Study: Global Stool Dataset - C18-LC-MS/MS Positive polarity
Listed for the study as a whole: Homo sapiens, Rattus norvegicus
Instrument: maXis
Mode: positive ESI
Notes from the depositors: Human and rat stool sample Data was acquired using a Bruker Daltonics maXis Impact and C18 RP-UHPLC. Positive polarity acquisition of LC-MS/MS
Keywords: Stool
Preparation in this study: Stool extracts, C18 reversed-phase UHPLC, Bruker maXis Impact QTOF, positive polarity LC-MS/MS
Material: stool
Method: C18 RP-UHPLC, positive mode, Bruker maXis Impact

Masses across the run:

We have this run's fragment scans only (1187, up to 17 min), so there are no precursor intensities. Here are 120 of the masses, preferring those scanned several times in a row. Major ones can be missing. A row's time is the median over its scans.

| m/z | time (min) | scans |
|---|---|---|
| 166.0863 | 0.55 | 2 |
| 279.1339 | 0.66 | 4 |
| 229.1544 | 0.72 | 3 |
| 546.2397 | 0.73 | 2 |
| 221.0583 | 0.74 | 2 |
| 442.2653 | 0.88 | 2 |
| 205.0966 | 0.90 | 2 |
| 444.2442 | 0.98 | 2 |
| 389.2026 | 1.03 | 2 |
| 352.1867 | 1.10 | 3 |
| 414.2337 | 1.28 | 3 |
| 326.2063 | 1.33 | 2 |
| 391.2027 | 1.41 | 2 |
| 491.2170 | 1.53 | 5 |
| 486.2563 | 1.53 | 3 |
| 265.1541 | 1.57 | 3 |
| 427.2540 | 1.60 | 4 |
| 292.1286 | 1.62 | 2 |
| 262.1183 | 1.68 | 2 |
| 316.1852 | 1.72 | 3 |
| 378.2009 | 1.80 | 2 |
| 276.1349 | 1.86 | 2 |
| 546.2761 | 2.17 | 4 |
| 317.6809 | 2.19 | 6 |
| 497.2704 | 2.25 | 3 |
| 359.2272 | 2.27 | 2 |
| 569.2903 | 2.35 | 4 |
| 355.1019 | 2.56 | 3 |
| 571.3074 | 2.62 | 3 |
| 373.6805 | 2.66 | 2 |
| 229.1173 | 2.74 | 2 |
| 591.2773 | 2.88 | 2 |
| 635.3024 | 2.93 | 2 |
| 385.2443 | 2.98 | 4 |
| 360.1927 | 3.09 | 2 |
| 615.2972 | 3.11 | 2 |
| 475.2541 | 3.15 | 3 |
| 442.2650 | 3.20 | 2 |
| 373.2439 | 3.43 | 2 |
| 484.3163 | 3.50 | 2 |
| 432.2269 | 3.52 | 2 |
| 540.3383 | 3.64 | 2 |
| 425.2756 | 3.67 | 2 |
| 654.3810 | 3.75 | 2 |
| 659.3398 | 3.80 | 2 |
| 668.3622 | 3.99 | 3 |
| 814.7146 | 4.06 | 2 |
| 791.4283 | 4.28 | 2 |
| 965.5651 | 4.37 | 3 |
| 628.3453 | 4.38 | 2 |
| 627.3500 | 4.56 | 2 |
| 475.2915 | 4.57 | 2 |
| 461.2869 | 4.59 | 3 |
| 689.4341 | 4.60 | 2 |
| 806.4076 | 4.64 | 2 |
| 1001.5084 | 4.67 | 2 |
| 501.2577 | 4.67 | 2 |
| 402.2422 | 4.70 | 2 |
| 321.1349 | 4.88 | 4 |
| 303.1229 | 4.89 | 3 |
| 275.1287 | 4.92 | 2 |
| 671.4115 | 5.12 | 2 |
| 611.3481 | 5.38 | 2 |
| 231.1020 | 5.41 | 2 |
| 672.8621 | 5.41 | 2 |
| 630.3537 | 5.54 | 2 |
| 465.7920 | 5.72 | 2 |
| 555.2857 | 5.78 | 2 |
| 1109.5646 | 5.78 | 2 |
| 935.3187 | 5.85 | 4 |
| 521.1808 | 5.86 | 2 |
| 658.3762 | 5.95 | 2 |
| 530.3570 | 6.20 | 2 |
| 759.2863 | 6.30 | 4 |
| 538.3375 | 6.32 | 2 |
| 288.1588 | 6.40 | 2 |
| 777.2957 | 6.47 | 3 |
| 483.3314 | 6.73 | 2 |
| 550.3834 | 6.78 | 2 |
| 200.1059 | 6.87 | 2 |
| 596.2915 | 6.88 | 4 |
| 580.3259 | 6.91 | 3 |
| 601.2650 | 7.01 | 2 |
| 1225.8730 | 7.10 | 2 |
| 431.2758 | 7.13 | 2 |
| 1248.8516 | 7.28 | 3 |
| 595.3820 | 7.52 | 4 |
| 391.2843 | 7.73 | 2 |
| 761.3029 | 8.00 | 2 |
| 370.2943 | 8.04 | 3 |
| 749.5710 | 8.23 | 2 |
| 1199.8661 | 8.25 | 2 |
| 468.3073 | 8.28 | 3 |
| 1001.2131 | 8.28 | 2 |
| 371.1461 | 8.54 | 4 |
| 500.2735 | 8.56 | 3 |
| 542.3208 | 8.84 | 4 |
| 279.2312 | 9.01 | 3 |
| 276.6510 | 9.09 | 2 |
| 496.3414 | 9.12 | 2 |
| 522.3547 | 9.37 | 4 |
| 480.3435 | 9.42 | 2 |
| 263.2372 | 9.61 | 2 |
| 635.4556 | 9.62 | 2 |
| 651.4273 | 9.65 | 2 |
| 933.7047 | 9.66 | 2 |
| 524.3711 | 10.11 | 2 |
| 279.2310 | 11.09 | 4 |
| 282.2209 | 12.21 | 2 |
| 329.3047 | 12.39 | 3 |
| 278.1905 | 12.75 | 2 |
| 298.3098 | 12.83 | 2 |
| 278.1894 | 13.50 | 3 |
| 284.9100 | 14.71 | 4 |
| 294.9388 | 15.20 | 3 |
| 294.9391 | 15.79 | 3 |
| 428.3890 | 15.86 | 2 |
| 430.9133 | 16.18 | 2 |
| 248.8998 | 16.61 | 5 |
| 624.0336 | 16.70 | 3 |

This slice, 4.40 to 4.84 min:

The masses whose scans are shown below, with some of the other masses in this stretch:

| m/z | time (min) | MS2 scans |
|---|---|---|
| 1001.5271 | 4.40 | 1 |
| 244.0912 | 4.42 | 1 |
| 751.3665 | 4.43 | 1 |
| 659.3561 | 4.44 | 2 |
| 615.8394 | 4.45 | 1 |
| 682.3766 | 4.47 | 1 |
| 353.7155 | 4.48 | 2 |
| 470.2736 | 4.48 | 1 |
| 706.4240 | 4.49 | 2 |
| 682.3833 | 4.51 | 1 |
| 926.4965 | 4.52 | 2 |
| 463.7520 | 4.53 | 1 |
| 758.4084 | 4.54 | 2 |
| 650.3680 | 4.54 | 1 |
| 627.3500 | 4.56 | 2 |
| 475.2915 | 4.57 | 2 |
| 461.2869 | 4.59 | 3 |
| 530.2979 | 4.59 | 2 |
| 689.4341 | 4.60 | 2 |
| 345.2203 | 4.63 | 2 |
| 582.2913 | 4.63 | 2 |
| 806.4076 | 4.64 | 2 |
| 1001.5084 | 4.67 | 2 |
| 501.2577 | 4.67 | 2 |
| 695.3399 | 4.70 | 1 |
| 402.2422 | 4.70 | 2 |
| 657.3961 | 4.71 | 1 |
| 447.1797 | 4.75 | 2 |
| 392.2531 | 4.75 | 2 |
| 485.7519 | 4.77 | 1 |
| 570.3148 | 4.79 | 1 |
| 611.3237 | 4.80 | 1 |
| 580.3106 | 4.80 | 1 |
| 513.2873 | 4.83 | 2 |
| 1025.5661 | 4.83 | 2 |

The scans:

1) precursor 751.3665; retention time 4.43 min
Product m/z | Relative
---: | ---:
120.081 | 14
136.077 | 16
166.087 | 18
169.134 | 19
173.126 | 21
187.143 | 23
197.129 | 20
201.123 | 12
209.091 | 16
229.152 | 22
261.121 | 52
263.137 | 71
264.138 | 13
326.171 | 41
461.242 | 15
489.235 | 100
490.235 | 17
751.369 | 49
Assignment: Tentatively CC(C)C(NC(=O)C1CCCN1C(=O)C(N)Cc1ccc(O)cc1)C(=O)NC(CCC(=O)O)C(=O)N1CCCC1C(=O)NC(Cc1ccccc1)C(=O)O or a related isomer (C38H50N6O10, [M+H]+). Estimated probability 0.51.
Peaks:
461.242: C28H33N2O4+
326.171: C15H24N3O5+
263.137: C14H19N2O3+
209.091: C10H13N2O3+
201.123: C9H17N2O3+
197.129: C10H17N2O2+
169.134: C9H17N2O+
120.081: C8H10N+

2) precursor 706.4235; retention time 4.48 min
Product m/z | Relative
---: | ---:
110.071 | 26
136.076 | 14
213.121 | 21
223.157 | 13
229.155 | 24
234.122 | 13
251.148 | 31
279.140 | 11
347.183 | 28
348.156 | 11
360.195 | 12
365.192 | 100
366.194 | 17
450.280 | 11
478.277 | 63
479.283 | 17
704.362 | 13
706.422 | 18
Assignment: Ion C33H56N9O8+, likely [M+H]+ of C33H55N9O8; structure open. Estimated probability 0.89. Likely class: Polypeptides.
Peaks:
706.422: C33H56N9O8+ (precursor)
279.140: C8H19N6O5+
234.122: C12H16N3O2+
229.155: C11H21N2O3+
223.157: C13H21NO2+•
136.076: C8H10NO+
110.071: C5H8N3+

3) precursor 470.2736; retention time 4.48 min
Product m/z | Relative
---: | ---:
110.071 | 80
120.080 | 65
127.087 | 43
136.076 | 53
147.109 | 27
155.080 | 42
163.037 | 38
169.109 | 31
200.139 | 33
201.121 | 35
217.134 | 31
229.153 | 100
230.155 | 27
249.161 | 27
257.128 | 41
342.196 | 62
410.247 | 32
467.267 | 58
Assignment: Small ions: 136.076 C8H10NO+, 127.087 C6H11N2O+, 110.071 C5H8N3+. Commonly read as 136.076 (tyrosine immonium), 110.071 (histidine immonium), though other structures fit. No formula scored well. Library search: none.

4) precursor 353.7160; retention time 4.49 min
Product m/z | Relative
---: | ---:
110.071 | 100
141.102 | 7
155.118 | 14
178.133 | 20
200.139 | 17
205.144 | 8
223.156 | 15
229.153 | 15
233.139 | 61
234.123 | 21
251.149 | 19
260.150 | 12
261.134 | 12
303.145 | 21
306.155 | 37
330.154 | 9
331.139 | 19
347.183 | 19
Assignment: Small ions: 141.102 C7H13N2O+. No formula scored well. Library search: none.

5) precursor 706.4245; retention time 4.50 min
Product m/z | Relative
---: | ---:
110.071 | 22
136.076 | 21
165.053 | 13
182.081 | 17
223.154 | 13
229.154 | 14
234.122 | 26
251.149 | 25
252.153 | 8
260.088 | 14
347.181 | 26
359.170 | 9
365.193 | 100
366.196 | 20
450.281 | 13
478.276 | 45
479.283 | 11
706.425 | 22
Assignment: Ion C33H56N9O8+, likely [M+H]+ of C33H55N9O8; structure open. Estimated probability 0.89. Likely class: Polypeptides.
Peaks:
706.425: C33H56N9O8+ (precursor)
234.122: C12H16N3O2+
229.154: C11H21N2O3+
182.081: C9H12NO3+
165.053: C7H7N3O2+•
136.076: C8H10NO+
110.071: C5H8N3+

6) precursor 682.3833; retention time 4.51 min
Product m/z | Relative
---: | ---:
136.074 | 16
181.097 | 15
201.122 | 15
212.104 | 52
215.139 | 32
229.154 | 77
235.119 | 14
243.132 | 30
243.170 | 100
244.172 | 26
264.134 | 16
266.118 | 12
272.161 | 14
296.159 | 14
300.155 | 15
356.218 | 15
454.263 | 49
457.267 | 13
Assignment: No formula scored well. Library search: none.

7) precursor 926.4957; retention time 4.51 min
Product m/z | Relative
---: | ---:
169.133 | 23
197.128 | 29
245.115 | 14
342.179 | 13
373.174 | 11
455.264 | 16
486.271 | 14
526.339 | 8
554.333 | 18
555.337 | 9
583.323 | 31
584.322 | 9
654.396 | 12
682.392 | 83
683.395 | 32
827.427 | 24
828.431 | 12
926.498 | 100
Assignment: Tentatively CCC(C)C(NC(=O)C(Cc1ccccc1)NC(=O)C1CCCN1C(=O)C1CCCN1C(=O)C(N)C(C)C)C(=O)NC(CCC(N)=O)C(=O)N1CCCC1C(=O)NC(CCC(=O)O)C(=O)O or a related isomer (C45H67N9O12, [M+H]+). Estimated probability 0.50.
Peaks:
926.498: C45H68N9O12+ (precursor)
827.427: C40H59N8O11+
245.115: C11H13N6O+
197.128: C10H17N2O2+
169.133: C9H17N2O+

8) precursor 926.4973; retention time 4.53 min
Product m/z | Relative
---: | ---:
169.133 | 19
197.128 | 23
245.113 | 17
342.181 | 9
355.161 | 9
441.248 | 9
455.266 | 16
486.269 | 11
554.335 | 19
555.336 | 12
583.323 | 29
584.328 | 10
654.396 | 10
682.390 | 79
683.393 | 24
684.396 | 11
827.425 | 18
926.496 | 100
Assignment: Tentatively CCC(C)C(NC(=O)C(Cc1ccccc1)NC(=O)C1CCCN1C(=O)C1CCCN1C(=O)C(N)C(C)C)C(=O)NC(CCC(N)=O)C(=O)N1CCCC1C(=O)NC(CCC(=O)O)C(=O)O or a related isomer (C45H67N9O12, [M+H]+). Estimated probability 0.50.
Peaks:
926.496: C45H68N9O12+ (precursor)
827.425: C40H59N8O11+
197.128: C10H17N2O2+
169.133: C9H17N2O+

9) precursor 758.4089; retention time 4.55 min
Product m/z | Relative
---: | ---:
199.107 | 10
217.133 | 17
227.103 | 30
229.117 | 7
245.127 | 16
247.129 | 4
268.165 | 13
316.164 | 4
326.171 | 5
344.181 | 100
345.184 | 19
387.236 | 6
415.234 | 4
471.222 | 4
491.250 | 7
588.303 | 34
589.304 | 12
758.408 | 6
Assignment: Ion C37H56N7O10+, likely [M+H]+ of C37H55N7O10; structure open. Estimated probability 0.88. Likely class: Carboxylic acids and derivatives.
Possible structures for C37H55N7O10 [M+H]+ (probability):
CC(NC(=O)C(N)C(C)C)C(=O)N1CCCC1C(=O)NC(Cc1ccccc1)C(=O)N1CCCC1C(=O)NC(CCC(=O)O)C(=O)NC(C(=O)O)C(C)C (in silico): 0.22
other: 0.78
Peaks:
758.408: C37H56N7O10+ (precursor)
268.165: C13H22N3O3+
245.127: C14H17N2O2+
229.117: C10H17N2O4+
217.133: C13H17N2O+
199.107: C9H15N2O3+

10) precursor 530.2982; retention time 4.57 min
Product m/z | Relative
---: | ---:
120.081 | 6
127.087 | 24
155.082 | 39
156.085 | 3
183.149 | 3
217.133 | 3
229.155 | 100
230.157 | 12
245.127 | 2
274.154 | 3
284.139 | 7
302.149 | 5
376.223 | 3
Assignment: Ion C27H40N5O6+, likely [M+H]+ of C27H39N5O6; structure open. Estimated probability 0.99. Likely class: Polypeptides.
Possible structures for C27H39N5O6 [M+H]+ (probability):
CCC(C)C(NC(=O)C1CCCN1C(=O)C(Cc1ccccc1)NC(=O)C1CCCN1C(=O)CN)C(=O)O: 0.49
CC(C)CC(NC(=O)C1CCCN1C(=O)C(Cc1ccccc1)NC(=O)C1CCCN1C(=O)CN)C(=O)O: 0.21
other: 0.30
Peaks:
302.149: C16H20N3O3+
284.139: C16H18N3O2+
229.155: C11H21N2O3+
155.082: C7H11N2O2+
127.087: C6H11N2O+
120.081: C8H10N+

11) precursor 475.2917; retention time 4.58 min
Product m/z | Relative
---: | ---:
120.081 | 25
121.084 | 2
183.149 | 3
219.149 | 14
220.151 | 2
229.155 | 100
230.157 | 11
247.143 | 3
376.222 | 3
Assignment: Ion C25H39N4O5+, likely [M+H]+ of C25H38N4O5; structure open. Estimated probability 1.00.
Possible structures for C25H38N4O5 [M+H]+ (probability):
CCC(C)C(NC(=O)C1CCCN1C(=O)C(Cc1ccccc1)NC(=O)C(N)C(C)C)C(=O)O (in silico): 0.12
CC(C)CC(NC(=O)C1CCCN1C(=O)C(Cc1ccccc1)NC(=O)C(N)C(C)C)C(=O)O (in silico): 0.05
other: 0.83
Peaks:
229.155: C11H21N2O3+
219.149: C13H19N2O+
120.081: C8H10N+

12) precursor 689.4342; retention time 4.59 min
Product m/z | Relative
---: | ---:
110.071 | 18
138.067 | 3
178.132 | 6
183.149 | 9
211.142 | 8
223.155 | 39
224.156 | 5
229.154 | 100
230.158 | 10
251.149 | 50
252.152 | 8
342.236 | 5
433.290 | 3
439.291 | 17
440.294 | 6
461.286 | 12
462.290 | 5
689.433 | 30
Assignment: Tentatively CC(C)CC(NC(=O)C1CCCN1C(=O)C(CC(C)C)NC(=O)C1CCCN1C(=O)C(CC(C)C)NC(=O)C(N)Cc1cnc[nH]1)C(=O)O or a related isomer (C34H56N8O7, [M+H]+). Estimated probability 0.51.
Possible structures for C34H56N8O7 [M+H]+ (probability):
CC(C)CC(NC(=O)C1CCCN1C(=O)C(CC(C)C)NC(=O)C1CCCN1C(=O)C(CC(C)C)NC(=O)C(N)Cc1cnc[nH]1)C(=O)O: 0.31
CC(C)CC(N)C(=O)NC(Cc1cnc[nH]1)C(=O)NC(CC(C)C)C(=O)N1CCCC1C(=O)NC(CC(C)C)C(=O)N1CCCC1C(=O)O: 0.04
other: 0.65
Peaks:
689.433: C34H57N8O7+ (precursor)
229.154: C11H21N2O3+
183.149: C10H19N2O+
178.132: C10H16N3+
110.071: C5H8N3+

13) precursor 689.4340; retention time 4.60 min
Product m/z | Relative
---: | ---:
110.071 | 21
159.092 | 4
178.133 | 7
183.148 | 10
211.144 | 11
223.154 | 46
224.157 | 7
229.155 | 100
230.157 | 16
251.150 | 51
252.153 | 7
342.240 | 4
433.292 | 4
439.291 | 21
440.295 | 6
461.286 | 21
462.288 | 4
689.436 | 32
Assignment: Tentatively CC(C)CC(NC(=O)C1CCCN1C(=O)C(CC(C)C)NC(=O)C1CCCN1C(=O)C(CC(C)C)NC(=O)C(N)Cc1cnc[nH]1)C(=O)O or a related isomer (C34H56N8O7, [M+H]+). Estimated probability 0.51.
Possible structures for C34H56N8O7 [M+H]+ (probability):
CC(C)CC(NC(=O)C1CCCN1C(=O)C(CC(C)C)NC(=O)C1CCCN1C(=O)C(CC(C)C)NC(=O)C(N)Cc1cnc[nH]1)C(=O)O: 0.31
CC(C)CC(N)C(=O)NC(Cc1cnc[nH]1)C(=O)NC(CC(C)C)C(=O)N1CCCC1C(=O)NC(CC(C)C)C(=O)N1CCCC1C(=O)O: 0.04
other: 0.65
Peaks:
689.436: C34H57N8O7+ (precursor)
229.155: C11H21N2O3+
211.144: C11H19N2O2+
183.148: C10H19N2O+
178.133: C10H16N3+
110.071: C5H8N3+

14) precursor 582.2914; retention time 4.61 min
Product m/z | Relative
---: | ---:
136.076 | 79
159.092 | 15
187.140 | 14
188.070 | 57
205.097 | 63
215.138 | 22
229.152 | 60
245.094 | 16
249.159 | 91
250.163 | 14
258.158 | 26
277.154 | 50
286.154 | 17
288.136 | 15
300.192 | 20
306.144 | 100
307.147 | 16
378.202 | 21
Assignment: Ion C30H40N5O7+, likely [M+H]+ of C30H39N5O7; structure open. Estimated probability 0.96. Likely class: Polypeptides.
Possible structures for C30H39N5O7 [M+H]+ (probability):
CCC(C)C(NC(=O)C(N)Cc1ccc(O)cc1)C(=O)NC(C(=O)NC(Cc1c[nH]c2ccccc12)C(=O)O)C(C)O (in silico): 0.09
CC(C)CC(NC(=O)C(N)Cc1ccc(O)cc1)C(=O)NC(C(=O)NC(Cc1c[nH]c2ccccc12)C(=O)O)C(C)O (in silico): 0.06
other: 0.85
Peaks:
378.202: C19H28N3O5+
306.144: C15H20N3O4+
300.192: C14H26N3O4+
286.154: C16H20N3O2+
277.154: C15H21N2O3+
258.158: C15H20N3O+
249.159: C14H21N2O2+
245.094: C16H11N3+•
215.138: C10H19N2O3+
205.097: C11H13N2O2+
188.070: C11H10NO2+
159.092: C10H11N2+
136.076: C8H10NO+

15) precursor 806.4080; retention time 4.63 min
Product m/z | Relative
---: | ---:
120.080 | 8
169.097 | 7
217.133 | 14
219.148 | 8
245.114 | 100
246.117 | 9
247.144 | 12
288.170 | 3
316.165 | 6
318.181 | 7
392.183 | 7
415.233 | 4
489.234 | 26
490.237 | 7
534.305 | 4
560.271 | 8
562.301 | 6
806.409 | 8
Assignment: Tentatively CC(NC(=O)C(NC(=O)C(N)Cc1ccccc1)C(C)C)C(=O)N1CCCC1C(=O)NC(Cc1ccccc1)C(=O)N1CCCC1C(=O)NC(CCC(=O)O)C(=O)O or a related isomer (C41H55N7O10, [M+H]+). Estimated probability 0.60. Likely class: Carboxylic acids and derivatives.
Peaks:
806.409: C41H56N7O10+ (precursor)
489.234: C24H33N4O7+
318.181: C17H24N3O3+
316.165: C17H22N3O3+
247.144: C14H19N2O2+
219.148: C13H19N2O+
217.133: C13H17N2O+
169.097: C8H13N2O2+
120.080: C8H10N+

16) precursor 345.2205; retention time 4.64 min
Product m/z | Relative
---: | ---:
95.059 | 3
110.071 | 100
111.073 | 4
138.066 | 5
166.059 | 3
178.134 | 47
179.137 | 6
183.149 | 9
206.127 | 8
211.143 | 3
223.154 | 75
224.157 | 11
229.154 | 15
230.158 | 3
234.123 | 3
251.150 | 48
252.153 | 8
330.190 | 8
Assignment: Likely magnesium adduct ion: MgC13H34N2O5Na+. Estimated probability 0.51.

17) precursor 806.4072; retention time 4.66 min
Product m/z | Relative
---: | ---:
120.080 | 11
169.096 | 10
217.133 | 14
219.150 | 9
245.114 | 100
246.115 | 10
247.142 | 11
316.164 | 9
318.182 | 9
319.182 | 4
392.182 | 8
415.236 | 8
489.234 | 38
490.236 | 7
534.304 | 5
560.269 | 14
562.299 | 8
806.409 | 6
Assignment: Tentatively CC(NC(=O)C(NC(=O)C(N)Cc1ccccc1)C(C)C)C(=O)N1CCCC1C(=O)NC(Cc1ccccc1)C(=O)N1CCCC1C(=O)NC(CCC(=O)O)C(=O)O or a related isomer (C41H55N7O10, [M+H]+). Estimated probability 0.59. Likely class: Carboxylic acids and derivatives.
Peaks:
806.409: C41H56N7O10+ (precursor)
316.164: C17H22N3O3+
247.142: C14H19N2O2+
219.150: C13H19N2O+
217.133: C13H17N2O+
169.096: C8H13N2O2+
120.080: C8H10N+

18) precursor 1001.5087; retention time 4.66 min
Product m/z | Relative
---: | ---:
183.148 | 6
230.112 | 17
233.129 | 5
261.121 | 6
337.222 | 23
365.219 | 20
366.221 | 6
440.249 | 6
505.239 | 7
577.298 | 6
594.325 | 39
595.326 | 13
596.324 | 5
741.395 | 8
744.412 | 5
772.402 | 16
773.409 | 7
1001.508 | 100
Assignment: Tentatively CCC(C)C(NC(=O)C1CCCN1C(=O)CNC(=O)C1CCCN1C(=O)C(Cc1ccccc1)NC(=O)C1CCCN1C(=O)C(N)Cc1ccc(O)cc1)C(=O)N1CCCC1C(=O)NC(CC(N)=O)C(=O)O or a related isomer (C50H68N10O12, [M+H]+). Estimated probability 0.51. Likely class: Carboxylic acids and derivatives.
Possible structures for C50H68N10O12 [M+H]+ (probability):
CCC(C)C(NC(=O)C1CCCN1C(=O)CNC(=O)C1CCCN1C(=O)C(Cc1ccccc1)NC(=O)C1CCCN1C(=O)C(N)Cc1ccc(O)cc1)C(=O)N1CCCC1C(=O)NC(CC(N)=O)C(=O)O: 0.38
other: 0.62
Peaks:
1001.508: C50H69N10O12+ (precursor)
261.121: C10H13N8O+
233.129: C13H17N2O2+
230.112: C9H16N3O4+
183.148: C10H19N2O+

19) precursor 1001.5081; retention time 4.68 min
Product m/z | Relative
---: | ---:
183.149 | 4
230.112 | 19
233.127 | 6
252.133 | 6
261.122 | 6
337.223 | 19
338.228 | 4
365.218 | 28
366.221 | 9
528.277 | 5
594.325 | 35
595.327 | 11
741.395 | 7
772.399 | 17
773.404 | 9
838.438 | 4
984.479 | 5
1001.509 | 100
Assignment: Tentatively CCC(C)C(NC(=O)C1CCCN1C(=O)CNC(=O)C1CCCN1C(=O)C(Cc1ccccc1)NC(=O)C1CCCN1C(=O)C(N)Cc1ccc(O)cc1)C(=O)N1CCCC1C(=O)NC(CC(N)=O)C(=O)O or a related isomer (C50H68N10O12, [M+H]+). Estimated probability 0.51. Likely class: Carboxylic acids and derivatives.
Possible structures for C50H68N10O12 [M+H]+ (probability):
CCC(C)C(NC(=O)C1CCCN1C(=O)CNC(=O)C1CCCN1C(=O)C(Cc1ccccc1)NC(=O)C1CCCN1C(=O)C(N)Cc1ccc(O)cc1)C(=O)N1CCCC1C(=O)NC(CC(N)=O)C(=O)O: 0.38
other: 0.62
Peaks:
1001.509: C50H69N10O12+ (precursor)
984.479: C50H66N9O12+
261.122: C14H17N2O3+
252.133: C12H18N3O3+
233.127: C13H17N2O2+
230.112: C9H16N3O4+
183.149: C10H19N2O+

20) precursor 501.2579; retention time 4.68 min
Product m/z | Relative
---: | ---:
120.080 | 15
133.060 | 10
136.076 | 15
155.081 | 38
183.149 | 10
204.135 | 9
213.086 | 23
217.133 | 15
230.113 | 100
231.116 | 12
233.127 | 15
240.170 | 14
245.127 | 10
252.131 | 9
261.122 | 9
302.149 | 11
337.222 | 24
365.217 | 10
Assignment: Small ions: 136.076 C8H10NO+, 120.080 C8H10N+. Commonly read as 136.076 (tyrosine immonium), though other structures fit. No formula scored well. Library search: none.

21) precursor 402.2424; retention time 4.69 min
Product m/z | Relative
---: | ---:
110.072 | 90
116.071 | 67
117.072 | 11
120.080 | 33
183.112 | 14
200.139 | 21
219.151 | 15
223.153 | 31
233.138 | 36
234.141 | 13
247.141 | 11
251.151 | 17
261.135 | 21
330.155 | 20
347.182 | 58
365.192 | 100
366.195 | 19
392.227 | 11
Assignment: Small ions: 120.080 C8H10N+, 116.071 C5H10NO2+. Commonly read as 120.080 (phenylalanine immonium), though other structures fit. No formula scored well. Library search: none.

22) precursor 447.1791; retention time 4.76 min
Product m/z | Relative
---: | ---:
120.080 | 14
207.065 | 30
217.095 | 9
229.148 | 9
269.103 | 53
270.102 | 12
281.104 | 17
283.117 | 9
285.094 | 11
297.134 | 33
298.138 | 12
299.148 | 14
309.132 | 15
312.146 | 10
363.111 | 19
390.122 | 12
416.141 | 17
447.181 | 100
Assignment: Small ions: 120.080 C8H10N+. Commonly read as 120.080 (phenylalanine immonium), though other structures fit. Candidate ion formulas, none certain: C19H31N2O8S+, score 0.12. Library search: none.

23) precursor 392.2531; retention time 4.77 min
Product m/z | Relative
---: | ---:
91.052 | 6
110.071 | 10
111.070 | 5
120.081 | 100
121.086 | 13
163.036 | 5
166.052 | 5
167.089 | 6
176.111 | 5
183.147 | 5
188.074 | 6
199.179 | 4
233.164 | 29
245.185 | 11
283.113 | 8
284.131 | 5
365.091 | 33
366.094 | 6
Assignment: Best ion formula, uncertain: C21H34N3O4+. Estimated probability 0.56.
Possible structures for C21H33N3O4 [M+H]+ (probability):
Phe-Ile-Ile, CCC(C)C(NC(=O)C(NC(=O)C(N)Cc1ccccc1)C(C)CC)C(=O)O: 0.21
Phe-Leu-Ile, CCC(C)C(NC(=O)C(CC(C)C)NC(=O)C(N)Cc1ccccc1)C(=O)O: 0.10
Phe-Leu-Leu, CC(C)CC(NC(=O)C(CC(C)C)NC(=O)C(N)Cc1ccccc1)C(=O)O: 0.05
Phe-Ile-Leu, CCC(C)C(NC(=O)C(N)Cc1ccccc1)C(=O)NC(CC(C)C)C(=O)O: 0.04
other: 0.60
Peaks:
245.185: C12H25N2O3+
233.164: C14H21N2O+
199.179: C11H23N2O+
120.081: C8H10N+
110.071: C5H8N3+

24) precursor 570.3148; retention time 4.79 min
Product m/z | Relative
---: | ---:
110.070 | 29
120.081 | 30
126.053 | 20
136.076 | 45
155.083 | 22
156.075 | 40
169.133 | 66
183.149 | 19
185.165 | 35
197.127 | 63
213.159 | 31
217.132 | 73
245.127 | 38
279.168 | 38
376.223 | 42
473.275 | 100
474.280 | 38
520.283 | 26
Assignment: Small ions: 120.081 C8H10N+, 110.070 C5H8N3+. Commonly read as 120.081 (phenylalanine immonium), 110.070 (histidine immonium), though other structures fit. No formula scored well. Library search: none.

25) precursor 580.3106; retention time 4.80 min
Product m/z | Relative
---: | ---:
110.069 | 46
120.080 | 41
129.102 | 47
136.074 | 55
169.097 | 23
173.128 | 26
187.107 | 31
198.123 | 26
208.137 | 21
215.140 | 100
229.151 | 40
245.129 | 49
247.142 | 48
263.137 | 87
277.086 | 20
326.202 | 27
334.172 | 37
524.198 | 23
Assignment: Small ions: 120.080 C8H10N+. Commonly read as 120.080 (phenylalanine immonium), though other structures fit. No formula scored well. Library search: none.

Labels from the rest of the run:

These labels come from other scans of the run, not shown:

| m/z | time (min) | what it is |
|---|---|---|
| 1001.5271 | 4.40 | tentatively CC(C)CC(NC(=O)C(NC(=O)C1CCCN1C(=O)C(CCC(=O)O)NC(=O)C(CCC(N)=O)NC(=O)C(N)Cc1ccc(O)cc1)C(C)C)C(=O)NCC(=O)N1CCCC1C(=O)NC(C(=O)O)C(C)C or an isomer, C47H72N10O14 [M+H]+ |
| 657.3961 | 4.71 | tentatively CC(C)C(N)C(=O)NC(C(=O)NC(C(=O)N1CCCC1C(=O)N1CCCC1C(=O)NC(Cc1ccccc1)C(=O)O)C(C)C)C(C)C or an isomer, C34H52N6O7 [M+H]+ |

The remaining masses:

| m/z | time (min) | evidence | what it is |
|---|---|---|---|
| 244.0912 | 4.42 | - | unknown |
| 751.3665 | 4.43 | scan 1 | tentatively CC(C)C(NC(=O)C1CCCN1C(=O)C(N)Cc1ccc(O)cc1)C(=O)NC(CCC(=O)O)C(=O)N1CCCC1C(=O)NC(Cc1ccccc1)C(=O)O or an isomer, C38H50N6O10 [M+H]+ |
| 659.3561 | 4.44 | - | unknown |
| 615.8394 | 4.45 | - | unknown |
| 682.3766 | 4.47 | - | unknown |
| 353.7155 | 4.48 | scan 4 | unknown |
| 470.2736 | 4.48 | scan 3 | unknown |
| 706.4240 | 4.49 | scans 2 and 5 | probably C33H55N9O8 [M+H]+ |
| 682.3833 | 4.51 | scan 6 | unknown |
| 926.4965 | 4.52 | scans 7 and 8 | tentatively CCC(C)C(NC(=O)C(Cc1ccccc1)NC(=O)C1CCCN1C(=O)C1CCCN1C(=O)C(N)C(C)C)C(=O)NC(CCC(N)=O)C(=O)N1CCCC1C(=O)NC(CCC(=O)O)C(=O)O or an isomer, C45H67N9O12 [M+H]+ |
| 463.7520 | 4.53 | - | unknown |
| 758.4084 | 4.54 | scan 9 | probably C37H55N7O10 [M+H]+ |
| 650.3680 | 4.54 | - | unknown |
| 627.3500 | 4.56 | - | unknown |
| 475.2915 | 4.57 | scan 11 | probably C25H38N4O5 [M+H]+ |
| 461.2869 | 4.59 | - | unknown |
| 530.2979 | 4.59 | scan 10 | probably C27H39N5O6 [M+H]+ |
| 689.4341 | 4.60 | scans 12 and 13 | tentatively CC(C)CC(NC(=O)C1CCCN1C(=O)C(CC(C)C)NC(=O)C1CCCN1C(=O)C(CC(C)C)NC(=O)C(N)Cc1cnc[nH]1)C(=O)O or an isomer, C34H56N8O7 [M+H]+ |
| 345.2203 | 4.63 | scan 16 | probably a magnesium adduct ion |
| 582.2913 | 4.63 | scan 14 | probably C30H39N5O7 [M+H]+ |
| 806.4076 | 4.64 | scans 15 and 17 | tentatively CC(NC(=O)C(NC(=O)C(N)Cc1ccccc1)C(C)C)C(=O)N1CCCC1C(=O)NC(Cc1ccccc1)C(=O)N1CCCC1C(=O)NC(CCC(=O)O)C(=O)O or an isomer, C41H55N7O10 [M+H]+ |
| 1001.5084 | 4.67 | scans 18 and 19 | tentatively CCC(C)C(NC(=O)C1CCCN1C(=O)CNC(=O)C1CCCN1C(=O)C(Cc1ccccc1)NC(=O)C1CCCN1C(=O)C(N)Cc1ccc(O)cc1)C(=O)N1CCCC1C(=O)NC(CC(N)=O)C(=O)O or an isomer, C50H68N10O12 [M+H]+ |
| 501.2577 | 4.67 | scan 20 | unknown |
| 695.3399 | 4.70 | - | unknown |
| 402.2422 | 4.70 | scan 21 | unknown |
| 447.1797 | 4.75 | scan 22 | unknown |
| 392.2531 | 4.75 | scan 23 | tentatively C21H34N3O4+ |
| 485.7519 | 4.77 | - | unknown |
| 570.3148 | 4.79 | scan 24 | unknown |
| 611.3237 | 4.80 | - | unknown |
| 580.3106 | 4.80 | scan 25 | unknown |
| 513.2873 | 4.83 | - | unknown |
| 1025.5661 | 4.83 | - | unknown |